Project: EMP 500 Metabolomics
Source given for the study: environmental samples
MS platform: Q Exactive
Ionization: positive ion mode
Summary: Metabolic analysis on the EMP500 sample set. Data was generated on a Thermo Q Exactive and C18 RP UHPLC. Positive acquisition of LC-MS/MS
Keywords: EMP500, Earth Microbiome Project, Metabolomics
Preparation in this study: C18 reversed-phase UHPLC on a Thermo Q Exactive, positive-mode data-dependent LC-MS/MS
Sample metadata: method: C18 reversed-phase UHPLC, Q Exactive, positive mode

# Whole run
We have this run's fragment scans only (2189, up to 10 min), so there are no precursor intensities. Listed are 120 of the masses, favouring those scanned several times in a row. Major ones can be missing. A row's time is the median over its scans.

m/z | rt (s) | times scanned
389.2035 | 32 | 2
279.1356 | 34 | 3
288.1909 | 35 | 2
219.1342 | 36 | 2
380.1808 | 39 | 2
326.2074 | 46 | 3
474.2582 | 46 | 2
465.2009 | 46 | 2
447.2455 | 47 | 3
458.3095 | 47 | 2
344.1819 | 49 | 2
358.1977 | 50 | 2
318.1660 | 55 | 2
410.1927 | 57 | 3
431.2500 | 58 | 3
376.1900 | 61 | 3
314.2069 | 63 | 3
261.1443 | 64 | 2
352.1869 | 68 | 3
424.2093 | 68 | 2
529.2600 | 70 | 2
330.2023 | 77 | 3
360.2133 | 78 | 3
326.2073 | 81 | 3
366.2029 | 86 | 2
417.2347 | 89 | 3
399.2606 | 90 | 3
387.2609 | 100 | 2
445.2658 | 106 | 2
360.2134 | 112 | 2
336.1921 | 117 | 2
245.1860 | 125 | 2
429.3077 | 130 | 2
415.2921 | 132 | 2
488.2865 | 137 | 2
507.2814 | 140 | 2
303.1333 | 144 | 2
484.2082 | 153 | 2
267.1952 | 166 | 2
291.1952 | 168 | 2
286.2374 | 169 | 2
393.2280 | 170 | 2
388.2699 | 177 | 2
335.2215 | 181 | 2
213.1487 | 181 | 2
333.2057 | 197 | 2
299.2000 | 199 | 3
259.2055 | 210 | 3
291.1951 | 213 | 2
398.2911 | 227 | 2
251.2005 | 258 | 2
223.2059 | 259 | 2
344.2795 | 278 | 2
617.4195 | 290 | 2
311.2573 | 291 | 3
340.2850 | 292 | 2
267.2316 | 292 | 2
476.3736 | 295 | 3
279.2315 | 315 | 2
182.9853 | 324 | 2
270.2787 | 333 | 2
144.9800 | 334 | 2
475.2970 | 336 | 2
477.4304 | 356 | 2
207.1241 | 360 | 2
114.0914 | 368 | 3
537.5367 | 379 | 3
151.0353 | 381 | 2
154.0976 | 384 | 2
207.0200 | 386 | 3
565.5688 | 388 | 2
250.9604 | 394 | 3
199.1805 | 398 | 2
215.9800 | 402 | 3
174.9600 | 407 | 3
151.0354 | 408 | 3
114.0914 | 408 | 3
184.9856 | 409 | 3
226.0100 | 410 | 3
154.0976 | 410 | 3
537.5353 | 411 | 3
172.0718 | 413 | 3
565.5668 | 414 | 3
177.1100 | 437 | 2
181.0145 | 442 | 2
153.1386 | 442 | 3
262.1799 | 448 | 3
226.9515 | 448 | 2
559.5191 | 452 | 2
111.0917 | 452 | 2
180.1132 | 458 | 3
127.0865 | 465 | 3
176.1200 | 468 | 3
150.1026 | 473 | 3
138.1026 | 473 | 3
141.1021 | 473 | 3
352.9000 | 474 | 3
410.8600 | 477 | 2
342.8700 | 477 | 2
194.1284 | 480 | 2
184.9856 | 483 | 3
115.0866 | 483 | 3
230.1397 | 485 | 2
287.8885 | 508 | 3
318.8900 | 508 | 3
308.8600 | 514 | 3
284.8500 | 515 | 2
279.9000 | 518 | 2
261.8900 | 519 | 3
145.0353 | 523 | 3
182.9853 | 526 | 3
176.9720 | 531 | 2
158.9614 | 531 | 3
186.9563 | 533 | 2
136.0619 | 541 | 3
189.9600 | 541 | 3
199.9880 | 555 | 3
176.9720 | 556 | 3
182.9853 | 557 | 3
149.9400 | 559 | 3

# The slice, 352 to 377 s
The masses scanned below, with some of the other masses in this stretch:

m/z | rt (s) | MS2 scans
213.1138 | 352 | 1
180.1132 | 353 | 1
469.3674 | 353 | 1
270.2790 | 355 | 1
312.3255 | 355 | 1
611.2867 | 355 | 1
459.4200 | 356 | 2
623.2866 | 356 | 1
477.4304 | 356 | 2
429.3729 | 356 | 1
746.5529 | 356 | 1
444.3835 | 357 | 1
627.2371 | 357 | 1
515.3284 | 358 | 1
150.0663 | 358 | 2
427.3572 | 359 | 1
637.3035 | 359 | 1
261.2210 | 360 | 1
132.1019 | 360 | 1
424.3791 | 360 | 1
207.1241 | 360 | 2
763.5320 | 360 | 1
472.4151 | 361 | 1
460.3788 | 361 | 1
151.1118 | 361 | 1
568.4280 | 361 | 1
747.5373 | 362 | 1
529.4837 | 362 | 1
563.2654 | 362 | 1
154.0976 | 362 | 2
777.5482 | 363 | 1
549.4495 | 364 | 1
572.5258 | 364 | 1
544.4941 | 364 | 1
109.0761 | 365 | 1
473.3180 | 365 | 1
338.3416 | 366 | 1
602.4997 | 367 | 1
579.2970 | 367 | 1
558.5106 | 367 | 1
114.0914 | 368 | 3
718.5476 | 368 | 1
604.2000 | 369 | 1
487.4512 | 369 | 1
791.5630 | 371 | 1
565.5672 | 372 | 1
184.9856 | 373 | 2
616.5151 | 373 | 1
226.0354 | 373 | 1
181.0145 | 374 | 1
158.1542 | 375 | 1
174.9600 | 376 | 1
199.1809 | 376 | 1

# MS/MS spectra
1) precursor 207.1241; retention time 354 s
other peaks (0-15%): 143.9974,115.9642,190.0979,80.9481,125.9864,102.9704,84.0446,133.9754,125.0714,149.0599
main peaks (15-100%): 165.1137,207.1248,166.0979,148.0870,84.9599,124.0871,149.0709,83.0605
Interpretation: Ion formula C10H15N4O+; adduct and structure open.
Assigned peaks: m/z 207.1248 C10H15N4O+ (precursor) | m/z 190.0979 C10H12N3O+ loss of NH3 | m/z 166.0979 C8H12N3O+ loss of C2H3N | m/z 165.1137 C8H13N4+ loss of C2H2O | m/z 149.0709 C8H9N2O+ loss of C2H6N2 | m/z 148.0870 C8H10N3+ loss of C2H5NO | m/z 125.0714 C6H9N2O+ loss of C4H6N2 | m/z 124.0871 C6H10N3+ loss of C4H5NO | m/z 84.0446 C4H6NO+ | m/z 83.0605 C4H7N2+

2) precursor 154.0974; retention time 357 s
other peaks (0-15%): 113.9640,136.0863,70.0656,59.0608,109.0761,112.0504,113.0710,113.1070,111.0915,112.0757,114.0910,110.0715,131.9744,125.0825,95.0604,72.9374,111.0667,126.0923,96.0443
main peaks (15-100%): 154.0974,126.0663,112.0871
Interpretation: Likely formula C7H11N3O ([M+H]+, ion C7H12N3O+).
Assigned peaks: m/z 154.0974 C7H12N3O+ (precursor) | m/z 136.0863 C7H10N3+ loss of H2O | m/z 126.0663 C5H8N3O+ loss of C2H4 | m/z 114.0910 C6H12NO+ loss of CN2 | m/z 113.0710 C5H9N2O+ loss of C2H3N | m/z 112.0871 C5H10N3+ loss of C2H2O | m/z 112.0757 C6H10NO+ loss of CH2N2 | m/z 112.0504 C4H6N3O+ loss of C3H6 | m/z 111.0915 C6H11N2+ loss of HNCO | m/z 109.0761 C6H9N2+ loss of CH3NO | m/z 70.0656 C4H8N+ loss of C3H4N2O | m/z 59.0608 C2H7N2+ loss of C5H5NO
Possible structures for C7H11N3O [M+H]+ (probability): 0.23 N-Acetylhistamine, CC(=O)NCCc1c[nH]cn1 | 0.77 something else

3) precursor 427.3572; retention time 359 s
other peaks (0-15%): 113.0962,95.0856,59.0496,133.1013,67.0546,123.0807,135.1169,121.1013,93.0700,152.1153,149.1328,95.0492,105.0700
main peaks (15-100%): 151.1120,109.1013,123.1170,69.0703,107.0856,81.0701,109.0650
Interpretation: Ion formula C29H47O2+; adduct and structure open. Likely class: Prenol lipids.
Assigned peaks: m/z 151.1120 C10H15O+ | m/z 135.1169 C10H15+ | m/z 133.1013 C10H13+ | m/z 123.1170 C9H15+ | m/z 123.0807 C8H11O+ | m/z 121.1013 C9H13+ | m/z 113.0962 C7H13O+ | m/z 109.1013 C8H13+ | m/z 109.0650 C7H9O+ | m/z 107.0856 C8H11+ | m/z 95.0856 C7H11+ | m/z 93.0700 C7H9+ | m/z 81.0701 C6H9+ | m/z 69.0703 C5H9+ | m/z 67.0546 C5H7+ | m/z 59.0496 C3H7O+

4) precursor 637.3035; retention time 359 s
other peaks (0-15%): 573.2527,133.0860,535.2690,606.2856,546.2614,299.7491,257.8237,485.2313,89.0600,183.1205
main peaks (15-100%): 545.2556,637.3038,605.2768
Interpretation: Likely formula C37H40N4O6 ([M+H]+, ion C37H41N4O6+). Likely class: Tetrapyrroles and derivatives.
Assigned peaks: m/z 637.3038 C37H41N4O6+ (precursor) | m/z 605.2768 C36H37N4O5+ loss of CH4O | m/z 573.2527 C35H33N4O4+ | m/z 545.2556 C34H33N4O3+ loss of C3H8O3 | m/z 535.2690 C33H35N4O3+
Possible structures for C37H40N4O6 [M+H]+ (probability): 0.33 C=Cc1c(C)c2cc3[nH]c(cc4nc(c(CC(=O)OC)c5nc(cc1[nH]2)C(C)=C5C(=O)OC)C(CCC(=O)OC)C4C)c(C)c3C=C | 0.03 C=Cc1cc2cc3[nH]c(cc4nc(cc5nc(cc1[nH]2)C(C)=C5CCC(=O)OC)C(CCC(=O)OC)=C4C)c(C)c3CCC(=O)OC | 0.64 something else

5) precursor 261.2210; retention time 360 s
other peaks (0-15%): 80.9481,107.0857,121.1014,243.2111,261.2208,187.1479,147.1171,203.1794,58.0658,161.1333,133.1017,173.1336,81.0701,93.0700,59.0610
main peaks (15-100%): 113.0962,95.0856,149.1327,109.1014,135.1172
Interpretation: Best ion formula, uncertain: C18H29O+. This ion alone may not settle the call.
Assigned peaks: m/z 261.2208 C18H29O+ (precursor) | m/z 243.2111 C18H27+ loss of H2O | m/z 203.1794 C15H23+ loss of C3H6O | m/z 187.1479 C14H19+ loss of C4H10O | m/z 173.1336 C13H17+ loss of C5H12O | m/z 161.1333 C12H17+ | m/z 149.1327 C11H17+ | m/z 147.1171 C11H15+ | m/z 135.1172 C10H15+ | m/z 133.1017 C10H13+ | m/z 121.1014 C9H13+ | m/z 113.0962 C7H13O+ | m/z 109.1014 C8H13+ | m/z 107.0857 C8H11+ | m/z 95.0856 C7H11+

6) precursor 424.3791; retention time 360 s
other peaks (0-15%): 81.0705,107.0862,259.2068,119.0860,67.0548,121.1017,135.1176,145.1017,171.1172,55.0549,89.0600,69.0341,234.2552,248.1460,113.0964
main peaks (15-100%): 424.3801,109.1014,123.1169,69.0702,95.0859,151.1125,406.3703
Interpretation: Likely formula C26H49NO3 ([M+H]+, ion C26H50NO3+).
Assigned peaks: m/z 424.3801 C26H50NO3+ (precursor) | m/z 406.3703 C26H48NO2+ loss of H2O | m/z 171.1172 C13H15+ | m/z 151.1125 C10H15O+ | m/z 145.1017 C11H13+ | m/z 135.1176 C10H15+ | m/z 123.1169 C9H15+ | m/z 121.1017 C9H13+ | m/z 119.0860 C9H11+ | m/z 113.0964 C7H13O+ | m/z 109.1014 C8H13+ | m/z 107.0862 C8H11+ | m/z 95.0859 C7H11+ | m/z 81.0705 C6H9+ | m/z 69.0702 C5H9+ | m/z 69.0341 C4H5O+ | m/z 67.0548 C5H7+ | m/z 55.0549 C4H7+

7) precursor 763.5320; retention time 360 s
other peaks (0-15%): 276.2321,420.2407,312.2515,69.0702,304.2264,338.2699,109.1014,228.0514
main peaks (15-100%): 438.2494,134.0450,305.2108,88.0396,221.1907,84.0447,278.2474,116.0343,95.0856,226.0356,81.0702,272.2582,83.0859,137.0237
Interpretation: Low-mass fragments fit 116.0343 C4H6NO3+, 109.1014 C8H13+, 95.0856 C7H11+, 88.0396 C3H6NO2+, 84.0447 C4H6NO+, 83.0859 C6H11+, 81.0702 C6H9+, 69.0702 C5H9+. Often a marker: 84.0447 (glutamate or glutamine fragment); isomers are possible. Formula: undetermined. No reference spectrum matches.

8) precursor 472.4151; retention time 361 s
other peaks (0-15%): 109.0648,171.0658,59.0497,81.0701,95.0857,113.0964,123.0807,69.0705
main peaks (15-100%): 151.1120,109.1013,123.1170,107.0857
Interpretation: Candidate ion formulas, none certain: C31H54NO2+ 0.74. If right, neutral C31H53NO2, [M+H]+. Under C31H54NO2+: assigned product ions: 151.1120 C10H15O+, 123.1170 C9H15+, 109.1013 C8H13+, 109.0648 C7H9O+, 107.0857 C8H11+, 81.0701 C6H9+, 59.0497 C3H7O+. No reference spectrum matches.

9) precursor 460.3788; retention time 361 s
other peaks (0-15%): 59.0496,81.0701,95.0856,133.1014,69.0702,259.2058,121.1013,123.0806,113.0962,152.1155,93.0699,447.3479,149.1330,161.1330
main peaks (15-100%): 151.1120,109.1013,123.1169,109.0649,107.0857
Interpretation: Likely formula C29H46O3 ([M+NH4]+, ion C29H50NO3+). Likely class: Prenol lipids.
Assigned peaks: m/z 259.2058 C18H27O+ | m/z 151.1120 C10H15O+ | m/z 133.1014 C10H13+ | m/z 123.1169 C9H15+ | m/z 123.0806 C8H11O+ | m/z 121.1013 C9H13+ | m/z 113.0962 C7H13O+ | m/z 109.1013 C8H13+ | m/z 109.0649 C7H9O+ | m/z 107.0857 C8H11+ | m/z 95.0856 C7H11+ | m/z 81.0701 C6H9+ | m/z 69.0702 C5H9+ | m/z 59.0496 C3H7O+

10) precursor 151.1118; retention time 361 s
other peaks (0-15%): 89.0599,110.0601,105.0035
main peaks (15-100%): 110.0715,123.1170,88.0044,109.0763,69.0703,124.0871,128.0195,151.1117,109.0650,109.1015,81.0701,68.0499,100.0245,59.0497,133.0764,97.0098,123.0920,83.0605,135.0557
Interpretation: Precursor loses CO to 123.1170, C2H2O to 109.1015, C3H6 to 109.0650. Low-mass fragments fit 123.1170 C9H15+, 123.0920 C7H11N2+, 109.1015 C8H13+, 109.0763 C6H9N2+, 83.0605 C4H7N2+, 81.0701 C6H9+, 69.0703 C5H9+, 59.0497 C3H7O+. Formula: undetermined. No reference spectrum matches.

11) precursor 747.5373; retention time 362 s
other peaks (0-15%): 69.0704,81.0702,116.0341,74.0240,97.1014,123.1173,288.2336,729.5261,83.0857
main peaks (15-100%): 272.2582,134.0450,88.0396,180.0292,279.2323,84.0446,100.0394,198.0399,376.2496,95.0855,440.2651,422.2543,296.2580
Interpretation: Precursor loses H2O to 729.5261. Low-mass fragments fit 123.1173 C9H15+, 116.0341 C4H6NO3+, 100.0394 C4H6NO2+, 97.1014 C7H13+, 95.0855 C7H11+, 88.0396 C3H6NO2+, 84.0446 C4H6NO+, 83.0857 C6H11+, 81.0702 C6H9+, 74.0240 C2H4NO2+, 69.0704 C5H9+. Often a marker: 84.0446 (glutamate or glutamine fragment); isomers are possible. Formula: undetermined. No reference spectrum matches.

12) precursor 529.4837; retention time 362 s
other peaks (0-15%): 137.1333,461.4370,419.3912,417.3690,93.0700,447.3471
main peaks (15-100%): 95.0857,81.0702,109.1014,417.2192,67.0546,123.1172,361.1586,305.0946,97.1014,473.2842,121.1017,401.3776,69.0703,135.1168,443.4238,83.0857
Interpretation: Best ion formula, uncertain: C32H65O5+.
Assigned peaks: m/z 461.4370 C31H57O2+ | m/z 443.4238 C31H55O+ | m/z 137.1333 C10H17+ | m/z 135.1168 C10H15+ | m/z 123.1172 C9H15+ | m/z 121.1017 C9H13+ | m/z 109.1014 C8H13+ | m/z 97.1014 C7H13+ | m/z 95.0857 C7H11+ | m/z 93.0700 C7H9+ | m/z 83.0857 C6H11+ | m/z 81.0702 C6H9+ | m/z 69.0703 C5H9+ | m/z 67.0546 C5H7+

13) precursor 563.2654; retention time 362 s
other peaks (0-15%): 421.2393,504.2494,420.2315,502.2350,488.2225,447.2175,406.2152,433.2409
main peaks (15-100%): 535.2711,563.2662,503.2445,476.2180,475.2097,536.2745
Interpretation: Best ion formula, uncertain: C34H35N4O4+.
Assigned peaks: m/z 563.2662 C34H35N4O4+ (precursor) | m/z 535.2711 C33H35N4O3+ loss of CO | m/z 503.2445 C32H31N4O2+ loss of C2H4O2 | m/z 488.2225 C33H30NO3+ loss of CH5N3O
Possible structures for C34H34N4O4 [M+H]+ (probability): 0.20 C=CC1=C(C)c2cc3[nH]c(cc4nc(cc5[nH]c(cc1n2)c(C)c5CCC(=O)O)C(CCOC=O)=C4C)c(C)c3C=C | 0.80 something else

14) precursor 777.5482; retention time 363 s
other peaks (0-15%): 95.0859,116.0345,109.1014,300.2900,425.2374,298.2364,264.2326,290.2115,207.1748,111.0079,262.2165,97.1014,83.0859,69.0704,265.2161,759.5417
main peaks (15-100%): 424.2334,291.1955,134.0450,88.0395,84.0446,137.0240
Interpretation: Low-mass fragments fit 116.0345 C4H6NO3+, 111.0079 C5H3O3+, 109.1014 C8H13+, 97.1014 C7H13+, 95.0859 C7H11+, 88.0395 C3H6NO2+, 84.0446 C4H6NO+, 83.0859 C6H11+, 69.0704 C5H9+. Often a marker: 84.0446 (glutamate or glutamine fragment); isomers are possible. Formula: undetermined. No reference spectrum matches.

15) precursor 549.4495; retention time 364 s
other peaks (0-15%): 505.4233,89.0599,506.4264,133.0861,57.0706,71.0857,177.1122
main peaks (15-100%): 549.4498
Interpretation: Likely formula C32H62O5 ([M+Na]+, ion C32H62NaO5+). This ion alone may not settle the call.
Assigned peaks: m/z 549.4498 C32H62NaO5+ (precursor) | m/z 71.0857 C5H11+ | m/z 57.0706 C4H9+

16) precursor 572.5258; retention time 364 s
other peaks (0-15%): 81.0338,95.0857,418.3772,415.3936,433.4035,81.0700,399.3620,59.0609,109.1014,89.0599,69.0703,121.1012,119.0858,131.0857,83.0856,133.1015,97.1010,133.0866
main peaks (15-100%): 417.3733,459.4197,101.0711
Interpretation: Low-mass fragments fit 131.0857 C10H11+, 121.1012 C9H13+, 119.0858 C9H11+, 109.1014 C8H13+, 101.0711 C4H9N2O+, 95.0857 C7H11+, 89.0599 C4H9O2+, 81.0700 C6H9+, 69.0703 C5H9+, 59.0609 C2H7N2+. Formula: undetermined. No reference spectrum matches.

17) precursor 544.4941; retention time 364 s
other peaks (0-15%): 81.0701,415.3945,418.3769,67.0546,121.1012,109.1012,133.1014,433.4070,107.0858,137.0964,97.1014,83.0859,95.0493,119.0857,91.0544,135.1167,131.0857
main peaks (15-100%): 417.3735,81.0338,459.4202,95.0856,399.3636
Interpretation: Comes out with scan 15, and together they fit one molecule, C32H62O5, as [M+Na]+ there and [M+NH4]+ here. That would make the ion C32H66NO5+.

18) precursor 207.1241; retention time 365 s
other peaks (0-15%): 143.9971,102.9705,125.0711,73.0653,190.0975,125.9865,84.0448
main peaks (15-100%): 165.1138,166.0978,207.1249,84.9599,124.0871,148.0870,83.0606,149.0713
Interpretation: Ion formula C10H15N4O+; adduct and structure open.
Assigned peaks: m/z 207.1249 C10H15N4O+ (precursor) | m/z 190.0975 C10H12N3O+ loss of NH3 | m/z 166.0978 C8H12N3O+ loss of C2H3N | m/z 165.1138 C8H13N4+ loss of C2H2O | m/z 149.0713 C8H9N2O+ loss of C2H6N2 | m/z 148.0870 C8H10N3+ loss of C2H5NO | m/z 125.0711 C6H9N2O+ loss of C4H6N2 | m/z 124.0871 C6H10N3+ loss of C4H5NO | m/z 84.0448 C4H6NO+ | m/z 83.0606 C4H7N2+ | m/z 73.0653 C4H9O+

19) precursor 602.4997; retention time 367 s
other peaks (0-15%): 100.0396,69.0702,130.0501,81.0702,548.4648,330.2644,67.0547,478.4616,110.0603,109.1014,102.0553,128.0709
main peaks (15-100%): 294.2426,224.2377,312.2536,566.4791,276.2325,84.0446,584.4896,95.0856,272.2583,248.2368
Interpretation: Best formula C34H67NO7 as [M+H]+; not identified further.
Assigned peaks: m/z 584.4896 C34H66NO6+ loss of H2O | m/z 566.4791 C34H64NO5+ loss of 2 H2O | m/z 478.4616 C31H60NO2+ | m/z 330.2644 C18H36NO4+ | m/z 312.2536 C18H34NO3+ | m/z 294.2426 C18H32NO2+ | m/z 276.2325 C18H30NO+ | m/z 272.2583 C16H34NO2+ | m/z 248.2368 C17H30N+ | m/z 224.2377 C15H30N+ | m/z 130.0501 C5H8NO3+ | m/z 128.0709 C6H10NO2+ | m/z 110.0603 C6H8NO+ | m/z 109.1014 C8H13+ | m/z 102.0553 C4H8NO2+ | m/z 100.0396 C4H6NO2+ | m/z 95.0856 C7H11+ | m/z 84.0446 C4H6NO+ | m/z 81.0702 C6H9+ | m/z 69.0702 C5H9+ | m/z 67.0547 C5H7+

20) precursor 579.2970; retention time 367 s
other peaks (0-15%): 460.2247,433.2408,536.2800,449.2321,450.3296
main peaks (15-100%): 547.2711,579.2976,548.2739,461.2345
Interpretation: Likely formula C35H38N4O4 ([M+H]+, ion C35H39N4O4+). Likely class: Tetrapyrroles and derivatives.
Assigned peaks: m/z 579.2976 C35H39N4O4+ (precursor) | m/z 547.2711 C34H35N4O3+ loss of CH4O | m/z 461.2345 C30H29N4O+ | m/z 433.2408 C29H29N4+
Possible structures for C35H38N4O4 [M+H]+ (probability): 0.26 C=Cc1c2[nH]c(c1C)C=C1NC(=C3c4[nH]c(c(C)c4C(=O)C3C(=O)OC)C=c3[nH]c(c(C)c3CC)=C2)C(CCC=O)C1C | 0.07 C=Cc1c2[nH]c(c1C)C=C1NC(=C3c4[nH]c(c(C)c4C(=O)C3C(=O)OC)C=c3[nH]c(c(C=O)c3CC)=C2)C(CCC)C1C | 0.06 C=C1C(=O)c2c(C)c3cc4nc(cc5nc(cc6[nH]c(c1c2[nH]3)C(CCC(=O)OC)C6C)C(C)=C5COC)C(C)=C4CC | 0.61 something else

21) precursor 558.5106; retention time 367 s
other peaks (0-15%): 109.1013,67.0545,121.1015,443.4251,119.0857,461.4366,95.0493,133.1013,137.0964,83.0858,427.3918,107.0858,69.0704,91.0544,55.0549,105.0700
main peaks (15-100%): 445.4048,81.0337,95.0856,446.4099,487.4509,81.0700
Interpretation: Candidate ion formulas, none certain: C33H68NO5+ 0.68. If right, neutral C33H64O5, [M+NH4]+. Under C33H68NO5+: fragments: 487.4509 C33H59O2+, 461.4366 C31H57O2+, 445.4048 C30H53O2+, 443.4251 C31H55O+, 427.3918 C30H51O+, 137.0964 C9H13O+, 133.1013 C10H13+, 121.1015 C9H13+, 119.0857 C9H11+, 109.1013 C8H13+, 107.0858 C8H11+, 105.0700 C8H9+, 95.0856 C7H11+, 95.0493 C6H7O+, 91.0544 C7H7+, 83.0858 C6H11+, 81.0700 C6H9+, 81.0337 C5H5O+, 69.0704 C5H9+, 67.0545 C5H7+, 55.0549 C4H7+. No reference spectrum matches.

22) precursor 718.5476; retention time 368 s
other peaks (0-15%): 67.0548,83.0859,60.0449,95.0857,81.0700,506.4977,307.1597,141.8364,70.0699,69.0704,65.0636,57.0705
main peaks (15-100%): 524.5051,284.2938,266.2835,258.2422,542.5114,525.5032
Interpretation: Tentatively CCCCCCCCCCCCCCCC(O)C(COC1OC(C(=O)O)C(O)C(O)C1O)NC(=O)C(O)CCCCCCCCCCCCC or a related isomer (C39H75NO10, [M+H]+).
Assigned peaks: m/z 525.5032 C37H65O+ | m/z 524.5051 C33H66NO3+ | m/z 284.2938 C18H38NO+ | m/z 266.2835 C18H36N+ | m/z 258.2422 C15H32NO2+ | m/z 95.0857 C7H11+ | m/z 83.0859 C6H11+ | m/z 81.0700 C6H9+ | m/z 67.0548 C5H7+ | m/z 60.0449 C2H6NO+

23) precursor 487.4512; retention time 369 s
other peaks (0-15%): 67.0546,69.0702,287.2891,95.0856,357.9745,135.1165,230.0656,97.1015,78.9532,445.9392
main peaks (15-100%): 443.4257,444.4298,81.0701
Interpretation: Candidate ion formulas, none certain: C33H59O2+ 0.69. Under C33H59O2+: fragment formulas: 443.4257 C31H55O+, 135.1165 C10H15+, 97.1015 C7H13+, 95.0856 C7H11+, 81.0701 C6H9+, 69.0702 C5H9+, 67.0546 C5H7+. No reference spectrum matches.

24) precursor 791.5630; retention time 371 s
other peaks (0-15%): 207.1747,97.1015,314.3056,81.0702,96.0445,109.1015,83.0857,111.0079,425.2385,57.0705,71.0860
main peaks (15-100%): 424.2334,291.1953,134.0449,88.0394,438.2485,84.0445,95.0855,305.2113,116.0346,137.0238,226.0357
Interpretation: Low-mass fragments fit 116.0346 C4H6NO3+, 111.0079 C5H3O3+, 109.1015 C8H13+, 97.1015 C7H13+, 95.0855 C7H11+, 88.0394 C3H6NO2+, 84.0445 C4H6NO+, 83.0857 C6H11+, 81.0702 C6H9+, 71.0860 C5H11+, 57.0705 C4H9+. Often a marker: 84.0445 (glutamate or glutamine fragment); isomers are possible. Formula: undetermined. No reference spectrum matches.

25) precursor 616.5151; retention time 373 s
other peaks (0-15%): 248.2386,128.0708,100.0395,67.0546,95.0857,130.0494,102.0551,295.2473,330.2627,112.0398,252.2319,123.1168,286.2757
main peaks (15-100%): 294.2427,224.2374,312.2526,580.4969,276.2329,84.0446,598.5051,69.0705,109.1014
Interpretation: Likely formula C35H69NO7 ([M+H]+, ion C35H70NO7+).
Assigned peaks: m/z 598.5051 C35H68NO6+ loss of H2O | m/z 580.4969 C35H66NO5+ loss of 2 H2O | m/z 330.2627 C18H36NO4+ | m/z 312.2526 C18H34NO3+ | m/z 294.2427 C18H32NO2+ | m/z 286.2757 C17H36NO2+ | m/z 276.2329 C18H30NO+ | m/z 252.2319 C16H30NO+ | m/z 248.2386 C17H30N+ | m/z 224.2374 C15H30N+ | m/z 130.0494 C5H8NO3+ | m/z 128.0708 C6H10NO2+ | m/z 123.1168 C9H15+ | m/z 112.0398 C5H6NO2+ | m/z 109.1014 C8H13+ | m/z 102.0551 C4H8NO2+ | m/z 100.0395 C4H6NO2+ | m/z 95.0857 C7H11+ | m/z 84.0446 C4H6NO+ | m/z 69.0705 C5H9+ | m/z 67.0546 C5H7+

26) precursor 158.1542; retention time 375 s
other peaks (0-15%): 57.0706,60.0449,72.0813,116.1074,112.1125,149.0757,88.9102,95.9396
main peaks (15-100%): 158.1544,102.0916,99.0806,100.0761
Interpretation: Likely formula C9H19NO ([M+H]+, ion C9H20NO+).
Assigned peaks: m/z 158.1544 C9H20NO+ (precursor) | m/z 116.1074 C6H14NO+ loss of C3H6 | m/z 112.1125 C7H14N+ loss of C2H6O | m/z 102.0916 C5H12NO+ loss of C4H8 | m/z 100.0761 C5H10NO+ loss of C4H10 | m/z 99.0806 C6H11O+ loss of C3H9N | m/z 72.0813 C4H10N+ loss of C5H10O | m/z 60.0449 C2H6NO+ loss of C7H14 | m/z 57.0706 C4H9+
Possible structures for C9H19NO [M+H]+ (probability): 0.08 N,N-dibutylformamide, CCCCN(C=O)CCCC | 0.05 N-heptylacetamide, CCCCCCCNC(C)=O | 0.05 3-methyl-N-propylpentanamide, CCCNC(=O)CC(C)CC | 0.82 something else

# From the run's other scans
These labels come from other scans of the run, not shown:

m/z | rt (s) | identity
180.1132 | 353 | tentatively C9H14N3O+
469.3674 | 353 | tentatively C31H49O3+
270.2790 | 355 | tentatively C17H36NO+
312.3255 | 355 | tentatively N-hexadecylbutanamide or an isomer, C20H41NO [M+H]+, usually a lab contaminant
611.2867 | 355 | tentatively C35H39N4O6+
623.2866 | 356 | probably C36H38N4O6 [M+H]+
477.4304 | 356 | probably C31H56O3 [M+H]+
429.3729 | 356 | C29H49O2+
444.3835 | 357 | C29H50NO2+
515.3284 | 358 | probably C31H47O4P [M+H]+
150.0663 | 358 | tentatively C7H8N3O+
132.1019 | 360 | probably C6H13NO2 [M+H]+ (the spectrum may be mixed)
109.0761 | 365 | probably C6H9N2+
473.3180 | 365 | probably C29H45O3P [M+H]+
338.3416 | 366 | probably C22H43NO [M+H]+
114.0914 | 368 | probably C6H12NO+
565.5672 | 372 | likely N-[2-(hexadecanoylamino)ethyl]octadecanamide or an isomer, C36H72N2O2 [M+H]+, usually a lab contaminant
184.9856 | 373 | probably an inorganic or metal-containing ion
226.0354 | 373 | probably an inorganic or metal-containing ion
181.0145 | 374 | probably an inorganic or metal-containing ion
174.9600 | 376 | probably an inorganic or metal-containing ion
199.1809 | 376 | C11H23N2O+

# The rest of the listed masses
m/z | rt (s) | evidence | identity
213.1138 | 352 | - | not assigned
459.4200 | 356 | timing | probably [M+H-H2O]+ of the molecule that gives 477.4304 (C31H56O3)
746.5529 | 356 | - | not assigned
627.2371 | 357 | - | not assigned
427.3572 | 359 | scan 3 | C29H47O2+
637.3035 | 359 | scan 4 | probably C37H40N4O6 [M+H]+
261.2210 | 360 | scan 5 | tentatively C18H29O+
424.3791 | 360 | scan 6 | probably C26H49NO3 [M+H]+
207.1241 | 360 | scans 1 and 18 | C10H15N4O+
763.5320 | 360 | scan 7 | not assigned
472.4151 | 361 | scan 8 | not assigned
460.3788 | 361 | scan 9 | probably C29H46O3 [M+NH4]+
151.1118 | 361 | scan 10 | not assigned
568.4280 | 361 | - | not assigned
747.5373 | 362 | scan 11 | not assigned
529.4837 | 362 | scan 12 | tentatively C32H65O5+
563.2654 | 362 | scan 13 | tentatively C34H35N4O4+
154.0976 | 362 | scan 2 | probably C7H11N3O [M+H]+
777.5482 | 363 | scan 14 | not assigned
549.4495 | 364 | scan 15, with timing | probably [M+Na]+ of the molecule that gives 544.4941 (C32H62O5)
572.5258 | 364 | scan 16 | not assigned
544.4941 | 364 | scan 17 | probably C32H62O5 [M+NH4]+ (the spectrum may be mixed)
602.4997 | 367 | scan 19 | probably C34H67NO7 [M+H]+
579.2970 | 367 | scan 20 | probably C35H38N4O4 [M+H]+
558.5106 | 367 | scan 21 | not assigned
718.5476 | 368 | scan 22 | tentatively CCCCCCCCCCCCCCCC(O)C(COC1OC(C(=O)O)C(O)C(O)C1O)NC(=O)C(O)CCCCCCCCCCCCC or an isomer, C39H75NO10 [M+H]+
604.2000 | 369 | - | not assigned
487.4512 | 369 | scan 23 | not assigned
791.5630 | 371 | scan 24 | not assigned
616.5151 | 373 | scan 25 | probably C35H69NO7 [M+H]+
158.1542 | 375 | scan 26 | probably C9H19NO [M+H]+

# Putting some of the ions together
- At 356 s, 2 masses probably come from one molecule, C31H56O3: 477.4304 [M+H]+ and 459.4200 [M+H-H2O]+.
- At 364 s, 2 masses probably come from one molecule, C32H62O5: 544.4941 [M+NH4]+ and 549.4495 [M+Na]+.